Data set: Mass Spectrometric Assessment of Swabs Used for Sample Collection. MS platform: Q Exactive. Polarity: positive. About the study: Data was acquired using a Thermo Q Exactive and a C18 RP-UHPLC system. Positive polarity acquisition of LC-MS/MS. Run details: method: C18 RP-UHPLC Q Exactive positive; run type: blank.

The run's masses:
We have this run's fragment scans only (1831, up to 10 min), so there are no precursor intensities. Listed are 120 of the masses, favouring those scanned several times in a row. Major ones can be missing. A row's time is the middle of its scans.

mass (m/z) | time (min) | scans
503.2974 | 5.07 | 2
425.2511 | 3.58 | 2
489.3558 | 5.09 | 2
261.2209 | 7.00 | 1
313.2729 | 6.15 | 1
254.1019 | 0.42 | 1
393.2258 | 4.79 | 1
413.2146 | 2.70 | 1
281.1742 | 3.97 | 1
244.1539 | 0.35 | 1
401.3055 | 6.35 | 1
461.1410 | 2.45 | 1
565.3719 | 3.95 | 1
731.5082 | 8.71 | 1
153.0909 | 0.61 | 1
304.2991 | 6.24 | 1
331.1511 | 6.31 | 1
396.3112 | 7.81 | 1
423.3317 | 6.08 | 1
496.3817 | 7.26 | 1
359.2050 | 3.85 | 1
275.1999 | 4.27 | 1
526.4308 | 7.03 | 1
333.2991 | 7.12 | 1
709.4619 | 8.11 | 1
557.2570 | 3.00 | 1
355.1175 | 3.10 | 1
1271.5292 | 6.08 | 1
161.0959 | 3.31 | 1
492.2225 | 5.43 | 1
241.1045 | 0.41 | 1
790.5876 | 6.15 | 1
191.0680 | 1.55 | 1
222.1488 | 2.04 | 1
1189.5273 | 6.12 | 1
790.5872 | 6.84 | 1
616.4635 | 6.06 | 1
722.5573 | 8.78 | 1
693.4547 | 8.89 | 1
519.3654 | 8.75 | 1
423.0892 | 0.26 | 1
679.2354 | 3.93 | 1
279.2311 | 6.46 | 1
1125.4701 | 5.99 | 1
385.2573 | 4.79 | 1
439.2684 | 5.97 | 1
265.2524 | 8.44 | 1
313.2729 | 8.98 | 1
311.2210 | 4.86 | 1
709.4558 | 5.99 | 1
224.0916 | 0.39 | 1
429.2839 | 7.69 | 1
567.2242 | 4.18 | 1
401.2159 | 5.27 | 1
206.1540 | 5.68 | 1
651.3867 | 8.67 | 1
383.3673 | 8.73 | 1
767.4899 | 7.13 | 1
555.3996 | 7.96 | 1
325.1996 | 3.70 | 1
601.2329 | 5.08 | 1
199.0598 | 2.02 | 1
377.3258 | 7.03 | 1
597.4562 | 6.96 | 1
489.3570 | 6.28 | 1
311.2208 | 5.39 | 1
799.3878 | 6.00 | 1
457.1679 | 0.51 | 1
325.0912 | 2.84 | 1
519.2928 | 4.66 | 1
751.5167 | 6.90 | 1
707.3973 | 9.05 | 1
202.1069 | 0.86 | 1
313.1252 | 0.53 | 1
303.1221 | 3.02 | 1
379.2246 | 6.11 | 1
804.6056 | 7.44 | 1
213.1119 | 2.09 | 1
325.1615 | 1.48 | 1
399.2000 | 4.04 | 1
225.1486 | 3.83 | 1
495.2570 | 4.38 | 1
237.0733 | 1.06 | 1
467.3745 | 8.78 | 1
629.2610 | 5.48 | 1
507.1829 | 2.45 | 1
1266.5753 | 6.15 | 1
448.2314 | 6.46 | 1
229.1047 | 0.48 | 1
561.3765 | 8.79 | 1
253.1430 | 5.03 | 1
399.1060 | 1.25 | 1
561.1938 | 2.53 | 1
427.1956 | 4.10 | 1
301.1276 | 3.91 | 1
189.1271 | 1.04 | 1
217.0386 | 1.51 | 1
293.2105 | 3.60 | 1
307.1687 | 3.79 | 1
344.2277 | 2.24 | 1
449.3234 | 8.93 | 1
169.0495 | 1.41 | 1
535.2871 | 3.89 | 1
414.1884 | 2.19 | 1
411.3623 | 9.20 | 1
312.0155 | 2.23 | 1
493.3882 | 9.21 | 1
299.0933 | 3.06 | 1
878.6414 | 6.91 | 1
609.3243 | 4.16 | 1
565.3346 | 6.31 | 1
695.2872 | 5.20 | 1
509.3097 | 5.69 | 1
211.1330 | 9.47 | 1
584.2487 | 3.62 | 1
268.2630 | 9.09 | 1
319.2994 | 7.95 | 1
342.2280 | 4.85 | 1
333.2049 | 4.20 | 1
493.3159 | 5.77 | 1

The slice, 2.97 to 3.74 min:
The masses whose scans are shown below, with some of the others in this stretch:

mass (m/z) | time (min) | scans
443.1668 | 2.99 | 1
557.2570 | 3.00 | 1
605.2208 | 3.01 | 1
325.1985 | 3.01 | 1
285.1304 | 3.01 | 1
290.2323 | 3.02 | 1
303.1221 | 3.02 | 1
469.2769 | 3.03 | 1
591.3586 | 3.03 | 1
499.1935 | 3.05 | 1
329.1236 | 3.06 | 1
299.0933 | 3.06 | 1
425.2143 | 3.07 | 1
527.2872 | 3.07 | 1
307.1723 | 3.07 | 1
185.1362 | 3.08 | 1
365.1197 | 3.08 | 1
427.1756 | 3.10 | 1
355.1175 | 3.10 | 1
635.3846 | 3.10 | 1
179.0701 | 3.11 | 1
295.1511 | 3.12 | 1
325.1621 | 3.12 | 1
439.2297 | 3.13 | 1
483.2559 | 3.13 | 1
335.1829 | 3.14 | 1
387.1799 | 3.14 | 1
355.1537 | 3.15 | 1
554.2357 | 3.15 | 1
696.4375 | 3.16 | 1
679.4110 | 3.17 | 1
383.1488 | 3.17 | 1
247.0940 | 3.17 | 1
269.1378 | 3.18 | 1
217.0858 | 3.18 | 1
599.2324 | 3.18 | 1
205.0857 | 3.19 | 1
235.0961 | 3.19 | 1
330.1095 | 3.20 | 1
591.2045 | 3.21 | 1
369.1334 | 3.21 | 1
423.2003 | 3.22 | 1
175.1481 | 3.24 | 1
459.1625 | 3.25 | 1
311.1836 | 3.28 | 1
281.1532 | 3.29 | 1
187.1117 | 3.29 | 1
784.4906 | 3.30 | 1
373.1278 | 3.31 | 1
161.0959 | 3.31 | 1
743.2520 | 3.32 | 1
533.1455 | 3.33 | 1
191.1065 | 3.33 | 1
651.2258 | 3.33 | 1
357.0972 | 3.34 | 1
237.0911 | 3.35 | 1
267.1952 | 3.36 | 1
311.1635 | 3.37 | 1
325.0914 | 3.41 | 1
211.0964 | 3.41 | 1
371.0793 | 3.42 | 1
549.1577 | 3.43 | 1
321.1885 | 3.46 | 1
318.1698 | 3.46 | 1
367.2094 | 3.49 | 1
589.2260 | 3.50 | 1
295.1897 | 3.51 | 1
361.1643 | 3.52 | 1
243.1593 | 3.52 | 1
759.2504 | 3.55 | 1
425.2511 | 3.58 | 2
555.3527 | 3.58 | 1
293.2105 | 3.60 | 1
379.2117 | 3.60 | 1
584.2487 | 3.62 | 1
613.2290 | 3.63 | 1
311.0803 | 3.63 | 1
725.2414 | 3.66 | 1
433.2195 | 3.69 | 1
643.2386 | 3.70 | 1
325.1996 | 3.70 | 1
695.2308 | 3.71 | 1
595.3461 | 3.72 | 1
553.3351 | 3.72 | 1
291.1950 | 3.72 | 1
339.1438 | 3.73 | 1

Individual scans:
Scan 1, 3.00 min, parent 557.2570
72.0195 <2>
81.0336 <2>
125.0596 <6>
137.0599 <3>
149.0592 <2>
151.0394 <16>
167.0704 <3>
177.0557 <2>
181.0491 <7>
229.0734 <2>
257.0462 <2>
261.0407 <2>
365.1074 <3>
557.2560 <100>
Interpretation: By mass alone: 125.0596 C7H9O2+, 81.0336 C5H5O+.

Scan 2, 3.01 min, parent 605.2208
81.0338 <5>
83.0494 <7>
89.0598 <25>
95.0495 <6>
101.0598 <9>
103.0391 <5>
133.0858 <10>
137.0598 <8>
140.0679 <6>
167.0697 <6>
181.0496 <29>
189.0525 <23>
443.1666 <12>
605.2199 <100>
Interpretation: By mass alone: 103.0391 C4H7O3+, 101.0598 C5H9O2+, 95.0495 C6H7O+, 89.0598 C4H9O2+, 83.0494 C5H7O+. Often a marker: 89.0598 (polyethylene glycol unit); isomers are possible.

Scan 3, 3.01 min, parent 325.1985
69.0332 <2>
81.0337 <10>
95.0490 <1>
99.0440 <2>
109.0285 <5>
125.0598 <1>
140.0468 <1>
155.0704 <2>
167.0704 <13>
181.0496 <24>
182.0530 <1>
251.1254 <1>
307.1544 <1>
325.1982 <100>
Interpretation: By mass alone: 109.0285 C6H5O2+, 99.0440 C5H7O2+, 81.0337 C5H5O+.

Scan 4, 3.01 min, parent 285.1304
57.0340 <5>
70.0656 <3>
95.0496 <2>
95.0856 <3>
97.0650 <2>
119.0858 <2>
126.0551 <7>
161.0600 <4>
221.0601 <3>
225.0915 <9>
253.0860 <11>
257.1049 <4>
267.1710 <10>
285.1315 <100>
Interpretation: By mass alone: 126.0551 C6H8NO2+, 97.0650 C6H9O+, 95.0856 C7H11+, 70.0656 C4H8N+, 57.0340 C3H5O+. Often a marker: 70.0656 (proline immonium); isomers are possible.

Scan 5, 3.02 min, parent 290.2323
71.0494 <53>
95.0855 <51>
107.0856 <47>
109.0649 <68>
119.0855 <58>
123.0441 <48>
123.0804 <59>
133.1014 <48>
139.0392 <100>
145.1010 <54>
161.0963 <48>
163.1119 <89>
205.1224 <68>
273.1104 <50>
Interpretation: Fragment formulas: 145.1010 C11H13+, 119.0855 C9H11+, 109.0649 C7H9O+. Best ion formula, uncertain: C15H32NO4+.

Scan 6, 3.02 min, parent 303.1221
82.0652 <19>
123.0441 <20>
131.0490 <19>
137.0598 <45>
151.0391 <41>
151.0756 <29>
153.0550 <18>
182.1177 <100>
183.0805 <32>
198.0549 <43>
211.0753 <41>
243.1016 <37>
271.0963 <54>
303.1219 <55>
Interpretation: Peaks explained: 271.0963 C16H15O4+, 137.0598 C8H9O2+. Best ion formula, uncertain: C17H19O5+.

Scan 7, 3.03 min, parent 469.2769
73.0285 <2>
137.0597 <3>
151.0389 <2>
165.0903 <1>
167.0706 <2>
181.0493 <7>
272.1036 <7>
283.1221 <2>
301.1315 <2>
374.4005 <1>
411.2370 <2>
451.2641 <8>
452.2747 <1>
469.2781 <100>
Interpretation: By mass alone: 73.0285 C3H5O2+.

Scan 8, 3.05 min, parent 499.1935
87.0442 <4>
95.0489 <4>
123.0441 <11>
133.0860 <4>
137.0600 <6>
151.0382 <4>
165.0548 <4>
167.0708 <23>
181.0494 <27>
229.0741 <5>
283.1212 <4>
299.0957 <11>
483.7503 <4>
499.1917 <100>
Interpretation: Fragment formulas: 181.0494 C9H9O4+, 167.0708 C9H11O3+, 151.0382 C8H7O3+, 137.0600 C8H9O2+, 123.0441 C7H7O2+, 87.0442 C4H7O2+. Best ion formula, uncertain: C25H32NaO9+.
Chance of each structure for C25H32O9 [M+Na]+:
COc1cc(CCC(CC(CCc2ccc(O)c(O)c2)OC(C)=O)OC(C)=O)cc(OC)c1O 0.26
none of these 0.74

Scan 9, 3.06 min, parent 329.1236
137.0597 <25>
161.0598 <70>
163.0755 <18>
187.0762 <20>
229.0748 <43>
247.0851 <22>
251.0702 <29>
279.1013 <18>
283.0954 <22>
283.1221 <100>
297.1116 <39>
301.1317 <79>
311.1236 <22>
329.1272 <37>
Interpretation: Likely metal adduct ion.

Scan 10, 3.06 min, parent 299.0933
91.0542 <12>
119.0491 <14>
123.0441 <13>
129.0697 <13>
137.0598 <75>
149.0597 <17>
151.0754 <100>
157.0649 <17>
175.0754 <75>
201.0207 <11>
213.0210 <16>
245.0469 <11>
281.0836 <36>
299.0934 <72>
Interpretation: Candidate ion formulas, none certain: C17H16ClN2O+ 0.52. Top candidate: [M+H]+ of C17H15ClN2O. Assuming C17H16ClN2O+: peaks explained: 281.0836 C17H14ClN2+, 157.0649 C11H9O+. Mass differences fit H2O to 281.0836.

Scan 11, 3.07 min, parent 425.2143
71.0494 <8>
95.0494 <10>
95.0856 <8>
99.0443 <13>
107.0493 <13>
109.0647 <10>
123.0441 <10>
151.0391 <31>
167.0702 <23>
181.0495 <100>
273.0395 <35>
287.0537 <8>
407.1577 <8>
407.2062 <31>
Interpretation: By mass alone: 123.0441 C7H7O2+, 109.0647 C7H9O+, 107.0493 C7H7O+, 99.0443 C5H7O2+, 95.0494 C6H7O+.

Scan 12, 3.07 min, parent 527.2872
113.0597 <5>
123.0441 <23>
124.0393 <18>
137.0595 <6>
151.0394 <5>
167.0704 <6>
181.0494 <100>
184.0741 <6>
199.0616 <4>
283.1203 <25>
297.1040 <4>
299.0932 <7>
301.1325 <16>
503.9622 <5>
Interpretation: By mass alone: 124.0393 C6H6NO2+, 123.0441 C7H7O2+, 113.0597 C6H9O2+.

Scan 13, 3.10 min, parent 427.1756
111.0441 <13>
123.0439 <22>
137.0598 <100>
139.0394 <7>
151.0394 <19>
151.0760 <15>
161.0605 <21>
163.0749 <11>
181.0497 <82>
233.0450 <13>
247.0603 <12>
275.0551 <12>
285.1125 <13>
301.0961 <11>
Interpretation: Fragments: 181.0497 C9H9O4+, 137.0598 C8H9O2+, 123.0439 C7H7O2+. Best ion formula, uncertain: C24H27O7+.

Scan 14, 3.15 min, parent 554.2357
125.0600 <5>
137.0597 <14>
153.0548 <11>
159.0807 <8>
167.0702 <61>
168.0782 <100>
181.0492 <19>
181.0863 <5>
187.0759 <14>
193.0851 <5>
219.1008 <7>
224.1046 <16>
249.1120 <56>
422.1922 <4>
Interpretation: Candidate ion formulas, none certain: C28H37NNaO9+ 0.09. By mass alone: 153.0548 C8H9O3+.

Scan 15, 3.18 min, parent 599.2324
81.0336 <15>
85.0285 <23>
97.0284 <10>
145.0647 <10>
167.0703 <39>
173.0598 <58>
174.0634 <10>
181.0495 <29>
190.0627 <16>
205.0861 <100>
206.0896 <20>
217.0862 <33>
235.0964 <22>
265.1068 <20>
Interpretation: Likely formula C28H38O14 ([M+H]+, ion C28H39O14+). Another ion of the same compound would help confirm this.

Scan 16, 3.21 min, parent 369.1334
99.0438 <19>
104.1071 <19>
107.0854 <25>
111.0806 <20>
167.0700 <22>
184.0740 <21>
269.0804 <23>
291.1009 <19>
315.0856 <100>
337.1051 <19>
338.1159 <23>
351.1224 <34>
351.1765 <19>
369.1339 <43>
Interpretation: Peaks explained: 351.1224 C21H19O5+, 315.0856 C17H15O6+, 269.0804 C16H13O4+, 167.0700 C9H11O3+, 111.0806 C7H11O+, 107.0854 C8H11+. Best ion formula, uncertain: C21H21O6+.

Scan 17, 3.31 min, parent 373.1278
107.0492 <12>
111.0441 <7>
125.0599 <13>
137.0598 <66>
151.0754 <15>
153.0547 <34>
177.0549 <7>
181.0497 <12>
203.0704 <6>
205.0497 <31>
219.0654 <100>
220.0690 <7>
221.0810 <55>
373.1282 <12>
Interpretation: Fragment formulas: 221.0810 C12H13O4+, 219.0654 C12H11O4+, 137.0598 C8H9O2+. Ion formula C20H21O7+; adduct and structure open.

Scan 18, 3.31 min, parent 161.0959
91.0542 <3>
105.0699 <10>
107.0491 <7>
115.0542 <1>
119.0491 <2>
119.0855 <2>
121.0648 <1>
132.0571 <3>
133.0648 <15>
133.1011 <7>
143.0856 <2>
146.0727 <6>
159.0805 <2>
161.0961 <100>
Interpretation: Peaks explained: 133.0648 C9H9O+, 107.0491 C7H7O+, 105.0699 C8H9+, 91.0542 C7H7+. Ion formula C11H13O+; adduct and structure open.

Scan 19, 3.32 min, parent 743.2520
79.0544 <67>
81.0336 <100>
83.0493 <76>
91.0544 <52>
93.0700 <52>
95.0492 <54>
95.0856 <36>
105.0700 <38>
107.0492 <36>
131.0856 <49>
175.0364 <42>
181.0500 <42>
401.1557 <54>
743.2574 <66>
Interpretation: Candidate ion formulas, none certain: C30H48O19P+ 0.47; C35H44NaO16+ 0.15. By mass alone: 95.0492 C6H7O+, 91.0544 C7H7+, 83.0493 C5H7O+, 81.0336 C5H5O+, 79.0544 C6H7+. Often a marker: 91.0544 (benzyl or tropylium); isomers are possible.

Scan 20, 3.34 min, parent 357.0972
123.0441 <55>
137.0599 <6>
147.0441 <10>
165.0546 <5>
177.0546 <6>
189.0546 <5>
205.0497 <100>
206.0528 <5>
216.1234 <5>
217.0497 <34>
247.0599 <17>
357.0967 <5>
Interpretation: Assigned ions: 205.0497 C11H9O4+, 123.0441 C7H7O2+. Ion formula C19H17O7+; adduct and structure open.

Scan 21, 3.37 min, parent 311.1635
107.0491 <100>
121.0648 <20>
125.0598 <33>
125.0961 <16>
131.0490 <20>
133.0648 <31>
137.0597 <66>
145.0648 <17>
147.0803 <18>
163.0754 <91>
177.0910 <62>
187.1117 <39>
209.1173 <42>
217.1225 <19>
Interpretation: Peaks explained: 177.0910 C11H13O2+, 163.0754 C10H11O2+, 137.0597 C8H9O2+, 107.0491 C7H7O+. Ion formula C20H23O3+; adduct and structure open.

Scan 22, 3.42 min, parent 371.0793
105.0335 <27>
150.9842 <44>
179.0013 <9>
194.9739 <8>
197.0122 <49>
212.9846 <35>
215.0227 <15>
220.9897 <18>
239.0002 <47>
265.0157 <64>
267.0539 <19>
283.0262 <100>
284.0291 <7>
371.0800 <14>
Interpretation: Assigned product ions: 283.0262 C12H11O6S+, 265.0157 C12H9O5S+, 239.0002 C10H7O5S+, 212.9846 C8H5O5S+, 197.0122 C5H9O6S+, 105.0335 C7H5O+. Level 4: C16H19O8S+.

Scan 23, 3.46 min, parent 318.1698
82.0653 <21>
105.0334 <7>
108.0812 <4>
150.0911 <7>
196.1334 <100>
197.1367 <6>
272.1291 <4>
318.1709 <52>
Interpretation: Losses: C7H6O2 (benzoic acid) to 196.1334. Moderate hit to cocaethylene, CCOC(=O)C1C(OC(=O)c2ccccc2)CC2CCC1N2C; C18H23NO4 as [M+H]+. The formula is firmer than the structure. (Benzene and substituted derivatives)

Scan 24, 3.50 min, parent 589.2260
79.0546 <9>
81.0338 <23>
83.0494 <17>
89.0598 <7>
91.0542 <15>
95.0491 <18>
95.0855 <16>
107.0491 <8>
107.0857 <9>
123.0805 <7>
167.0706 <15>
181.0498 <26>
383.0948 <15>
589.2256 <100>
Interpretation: Candidate ion formulas, none certain: C34H39O5P2+ 0.25; C28H38NaO12+ 0.16; C34H37O7S+ 0.09. By mass alone: 95.0855 C7H11+, 95.0491 C6H7O+, 91.0542 C7H7+, 83.0494 C5H7O+, 81.0338 C5H5O+. Often a marker: 91.0542 (benzyl or tropylium); isomers are possible.

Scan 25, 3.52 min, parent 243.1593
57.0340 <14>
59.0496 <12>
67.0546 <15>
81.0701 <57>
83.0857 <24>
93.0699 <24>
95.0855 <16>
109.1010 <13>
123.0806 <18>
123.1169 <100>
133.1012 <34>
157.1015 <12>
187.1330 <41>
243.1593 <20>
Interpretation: Fragment formulas: 123.1169 C9H15+, 81.0701 C6H9+. Likely formula C13H22O4 ([M+H]+, ion C13H23O4+).

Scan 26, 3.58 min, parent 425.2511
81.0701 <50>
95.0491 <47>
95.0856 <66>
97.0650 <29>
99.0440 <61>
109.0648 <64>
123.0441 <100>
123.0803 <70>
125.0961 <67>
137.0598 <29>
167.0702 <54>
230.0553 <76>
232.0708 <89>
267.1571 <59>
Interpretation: Candidate ion formulas, none certain: C21H38NaO7+ 0.18. By mass alone: 123.0441 C7H7O2+, 109.0648 C7H9O+, 99.0440 C5H7O2+, 95.0856 C7H11+, 81.0701 C6H9+.

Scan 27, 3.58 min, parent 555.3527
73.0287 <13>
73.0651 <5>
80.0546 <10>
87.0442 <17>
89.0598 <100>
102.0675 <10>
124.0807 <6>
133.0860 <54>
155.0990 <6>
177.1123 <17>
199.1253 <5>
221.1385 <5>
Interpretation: Candidate ion formulas, none certain: C30H51O9+ 0.48. By mass alone: 89.0598 C4H9O2+, 87.0442 C4H7O2+, 73.0651 C4H9O+, 73.0287 C3H5O2+. Often a marker: 89.0598 (polyethylene glycol unit); isomers are possible.

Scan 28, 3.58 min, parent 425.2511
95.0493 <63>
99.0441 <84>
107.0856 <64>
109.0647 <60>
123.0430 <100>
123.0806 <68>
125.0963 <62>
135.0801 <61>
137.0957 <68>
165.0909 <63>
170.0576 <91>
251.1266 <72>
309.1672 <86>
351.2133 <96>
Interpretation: By mass alone: 109.0647 C7H9O+, 107.0856 C8H11+, 99.0441 C5H7O2+, 95.0493 C6H7O+.

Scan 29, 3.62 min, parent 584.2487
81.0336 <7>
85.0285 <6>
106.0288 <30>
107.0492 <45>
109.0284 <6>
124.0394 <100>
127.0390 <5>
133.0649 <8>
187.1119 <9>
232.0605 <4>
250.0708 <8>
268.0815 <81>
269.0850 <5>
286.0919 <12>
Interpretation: Peaks explained: 286.0919 C12H16NO7+, 268.0815 C12H14NO6+, 187.1119 C13H15O+, 124.0394 C6H6NO2+, 107.0492 C7H7O+, 106.0288 C6H4NO+. Ion formula C31H38NO10+; adduct and structure open.

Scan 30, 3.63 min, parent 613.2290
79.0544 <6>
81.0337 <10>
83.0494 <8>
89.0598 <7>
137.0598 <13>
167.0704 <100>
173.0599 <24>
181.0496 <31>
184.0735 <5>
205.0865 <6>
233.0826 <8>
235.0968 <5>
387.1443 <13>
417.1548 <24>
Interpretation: Fragment formulas: 181.0496 C9H9O4+, 167.0704 C9H11O3+. Best ion formula, uncertain: C32H37O12+.

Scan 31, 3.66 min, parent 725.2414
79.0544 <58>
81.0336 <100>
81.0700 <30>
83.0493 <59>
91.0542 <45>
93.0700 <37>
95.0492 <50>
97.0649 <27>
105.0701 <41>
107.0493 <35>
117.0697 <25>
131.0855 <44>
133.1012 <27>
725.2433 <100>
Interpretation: Candidate ion formulas, none certain: C37H41O15+ 0.19; C35H42NaO15+ 0.13. By mass alone: 95.0492 C6H7O+, 91.0542 C7H7+, 83.0493 C5H7O+, 81.0336 C5H5O+, 79.0544 C6H7+. Often a marker: 91.0542 (benzyl or tropylium); isomers are possible.

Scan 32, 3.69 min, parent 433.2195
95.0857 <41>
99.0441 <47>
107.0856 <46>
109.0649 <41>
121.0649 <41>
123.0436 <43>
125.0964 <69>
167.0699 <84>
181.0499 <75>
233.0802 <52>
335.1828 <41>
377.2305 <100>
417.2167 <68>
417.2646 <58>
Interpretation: Assigned product ions: 377.2305 C20H34NaO5+, 233.0802 C13H13O4+, 181.0499 C9H9O4+, 167.0699 C9H11O3+. Best ion formula, uncertain: C22H34NaO7+.

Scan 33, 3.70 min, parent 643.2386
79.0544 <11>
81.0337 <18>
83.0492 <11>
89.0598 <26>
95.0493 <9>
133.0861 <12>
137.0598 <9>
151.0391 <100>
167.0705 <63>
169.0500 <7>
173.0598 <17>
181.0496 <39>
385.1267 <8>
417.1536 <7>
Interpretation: Fragment formulas: 167.0705 C9H11O3+, 151.0391 C8H7O3+. Likely formula C33H38O13 ([M+H]+, ion C33H39O13+). Likely class: Tannins.

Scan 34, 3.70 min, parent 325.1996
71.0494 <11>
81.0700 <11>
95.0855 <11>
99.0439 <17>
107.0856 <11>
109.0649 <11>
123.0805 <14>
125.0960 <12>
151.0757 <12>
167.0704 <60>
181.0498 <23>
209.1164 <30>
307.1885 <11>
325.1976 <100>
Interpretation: Candidate ion formulas, none certain: C18H29O5+ 0.87. Assuming C18H29O5+: assigned ions: 209.1164 C12H17O3+, 181.0498 C9H9O4+, 167.0704 C9H11O3+. Mass differences fit H2O to 307.1885.

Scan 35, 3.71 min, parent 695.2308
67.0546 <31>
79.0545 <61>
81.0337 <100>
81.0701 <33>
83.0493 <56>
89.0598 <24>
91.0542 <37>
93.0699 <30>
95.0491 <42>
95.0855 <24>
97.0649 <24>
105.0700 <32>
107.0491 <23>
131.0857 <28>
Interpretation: Candidate ion formulas, none certain: C36H39O14+ 0.16. By mass alone: 95.0491 C6H7O+, 91.0542 C7H7+, 83.0493 C5H7O+, 81.0337 C5H5O+, 79.0545 C6H7+. Often a marker: 91.0542 (benzyl or tropylium); isomers are possible.

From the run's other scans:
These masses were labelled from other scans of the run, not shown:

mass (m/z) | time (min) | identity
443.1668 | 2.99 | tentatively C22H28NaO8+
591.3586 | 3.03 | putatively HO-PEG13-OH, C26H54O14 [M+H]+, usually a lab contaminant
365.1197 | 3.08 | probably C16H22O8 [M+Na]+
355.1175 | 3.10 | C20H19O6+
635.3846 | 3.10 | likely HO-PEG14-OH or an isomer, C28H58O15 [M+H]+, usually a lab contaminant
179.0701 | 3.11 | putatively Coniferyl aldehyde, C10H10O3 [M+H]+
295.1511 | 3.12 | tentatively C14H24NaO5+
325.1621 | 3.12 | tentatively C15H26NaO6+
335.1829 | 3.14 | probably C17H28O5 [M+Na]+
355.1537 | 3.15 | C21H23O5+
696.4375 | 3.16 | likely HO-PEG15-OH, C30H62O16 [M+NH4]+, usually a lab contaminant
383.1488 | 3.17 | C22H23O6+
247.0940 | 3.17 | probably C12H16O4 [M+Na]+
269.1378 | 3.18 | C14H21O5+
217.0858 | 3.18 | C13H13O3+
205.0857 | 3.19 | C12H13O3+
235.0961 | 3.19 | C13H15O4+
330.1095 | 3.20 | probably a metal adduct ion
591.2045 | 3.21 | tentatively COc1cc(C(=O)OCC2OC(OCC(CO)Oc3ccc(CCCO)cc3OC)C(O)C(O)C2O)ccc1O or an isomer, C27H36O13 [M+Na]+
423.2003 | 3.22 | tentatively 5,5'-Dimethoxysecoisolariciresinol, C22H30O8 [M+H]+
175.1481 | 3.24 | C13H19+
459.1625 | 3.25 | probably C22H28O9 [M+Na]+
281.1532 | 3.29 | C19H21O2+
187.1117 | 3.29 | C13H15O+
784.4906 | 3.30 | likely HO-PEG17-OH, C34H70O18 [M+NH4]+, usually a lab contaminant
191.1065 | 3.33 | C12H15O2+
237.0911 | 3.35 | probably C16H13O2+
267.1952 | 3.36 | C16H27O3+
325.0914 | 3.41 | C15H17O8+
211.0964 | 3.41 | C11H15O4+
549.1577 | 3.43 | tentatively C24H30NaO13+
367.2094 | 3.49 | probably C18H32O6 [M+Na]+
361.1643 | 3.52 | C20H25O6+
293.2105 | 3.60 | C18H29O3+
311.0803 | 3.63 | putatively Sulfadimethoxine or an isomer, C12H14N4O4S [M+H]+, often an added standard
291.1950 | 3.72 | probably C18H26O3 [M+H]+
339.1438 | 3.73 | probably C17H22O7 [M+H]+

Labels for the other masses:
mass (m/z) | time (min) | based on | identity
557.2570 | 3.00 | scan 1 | unassigned
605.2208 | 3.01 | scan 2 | unassigned
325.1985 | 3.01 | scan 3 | unassigned
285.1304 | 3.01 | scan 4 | unassigned
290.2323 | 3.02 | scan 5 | tentatively C15H32NO4+
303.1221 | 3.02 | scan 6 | tentatively C17H19O5+
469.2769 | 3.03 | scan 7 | unassigned
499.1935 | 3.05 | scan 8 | tentatively C25H32NaO9+
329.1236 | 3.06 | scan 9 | probably a metal adduct ion
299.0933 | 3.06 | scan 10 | unassigned
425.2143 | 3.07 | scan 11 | unassigned
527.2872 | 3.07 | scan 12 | unassigned
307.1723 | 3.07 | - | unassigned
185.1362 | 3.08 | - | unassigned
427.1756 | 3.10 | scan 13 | tentatively C24H27O7+
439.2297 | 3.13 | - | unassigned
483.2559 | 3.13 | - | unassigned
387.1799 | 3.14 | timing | probably [M+H-2H2O]+ of the molecule that gives 423.2003 (tentatively 5,5'-Dimethoxysecoisolariciresinol)
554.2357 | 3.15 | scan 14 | unassigned
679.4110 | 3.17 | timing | probably [M+H]+ of the molecule that gives 696.4375 (likely HO-PEG15-OH), usually a lab contaminant
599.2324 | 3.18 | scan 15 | probably C28H38O14 [M+H]+
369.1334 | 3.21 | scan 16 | tentatively C21H21O6+
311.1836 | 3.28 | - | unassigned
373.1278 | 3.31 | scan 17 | C20H21O7+
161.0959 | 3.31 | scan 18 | C11H13O+
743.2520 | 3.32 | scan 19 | unassigned
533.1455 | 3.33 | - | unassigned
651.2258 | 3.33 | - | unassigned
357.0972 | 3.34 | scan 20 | C19H17O7+
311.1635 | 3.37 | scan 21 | C20H23O3+
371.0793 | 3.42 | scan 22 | C16H19O8S+
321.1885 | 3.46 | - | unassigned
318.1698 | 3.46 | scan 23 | tentatively cocaethylene or an isomer, C18H23NO4 [M+H]+
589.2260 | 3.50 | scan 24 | unassigned
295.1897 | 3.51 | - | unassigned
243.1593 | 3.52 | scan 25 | probably C13H22O4 [M+H]+
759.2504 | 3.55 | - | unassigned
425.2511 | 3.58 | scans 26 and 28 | unassigned
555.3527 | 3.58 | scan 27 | unassigned
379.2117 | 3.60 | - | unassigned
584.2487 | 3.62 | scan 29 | C31H38NO10+
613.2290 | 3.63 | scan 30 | tentatively C32H37O12+
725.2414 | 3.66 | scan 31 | unassigned
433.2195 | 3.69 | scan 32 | tentatively C22H34NaO7+
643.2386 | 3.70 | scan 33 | probably C33H38O13 [M+H]+
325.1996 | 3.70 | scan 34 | unassigned
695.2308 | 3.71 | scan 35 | unassigned
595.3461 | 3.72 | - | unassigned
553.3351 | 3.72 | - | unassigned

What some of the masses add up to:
- At 3.16 min, 2 masses probably come from one molecule, likely HO-PEG15-OH (C30H62O16), usually a lab contaminant: 696.4375 [M+NH4]+ and 679.4110 [M+H]+.
- At 3.22 min, 2 masses probably come from one molecule, tentatively 5,5'-Dimethoxysecoisolariciresinol (C22H30O8): 423.2003 [M+H]+ and 387.1799 [M+H-2H2O]+.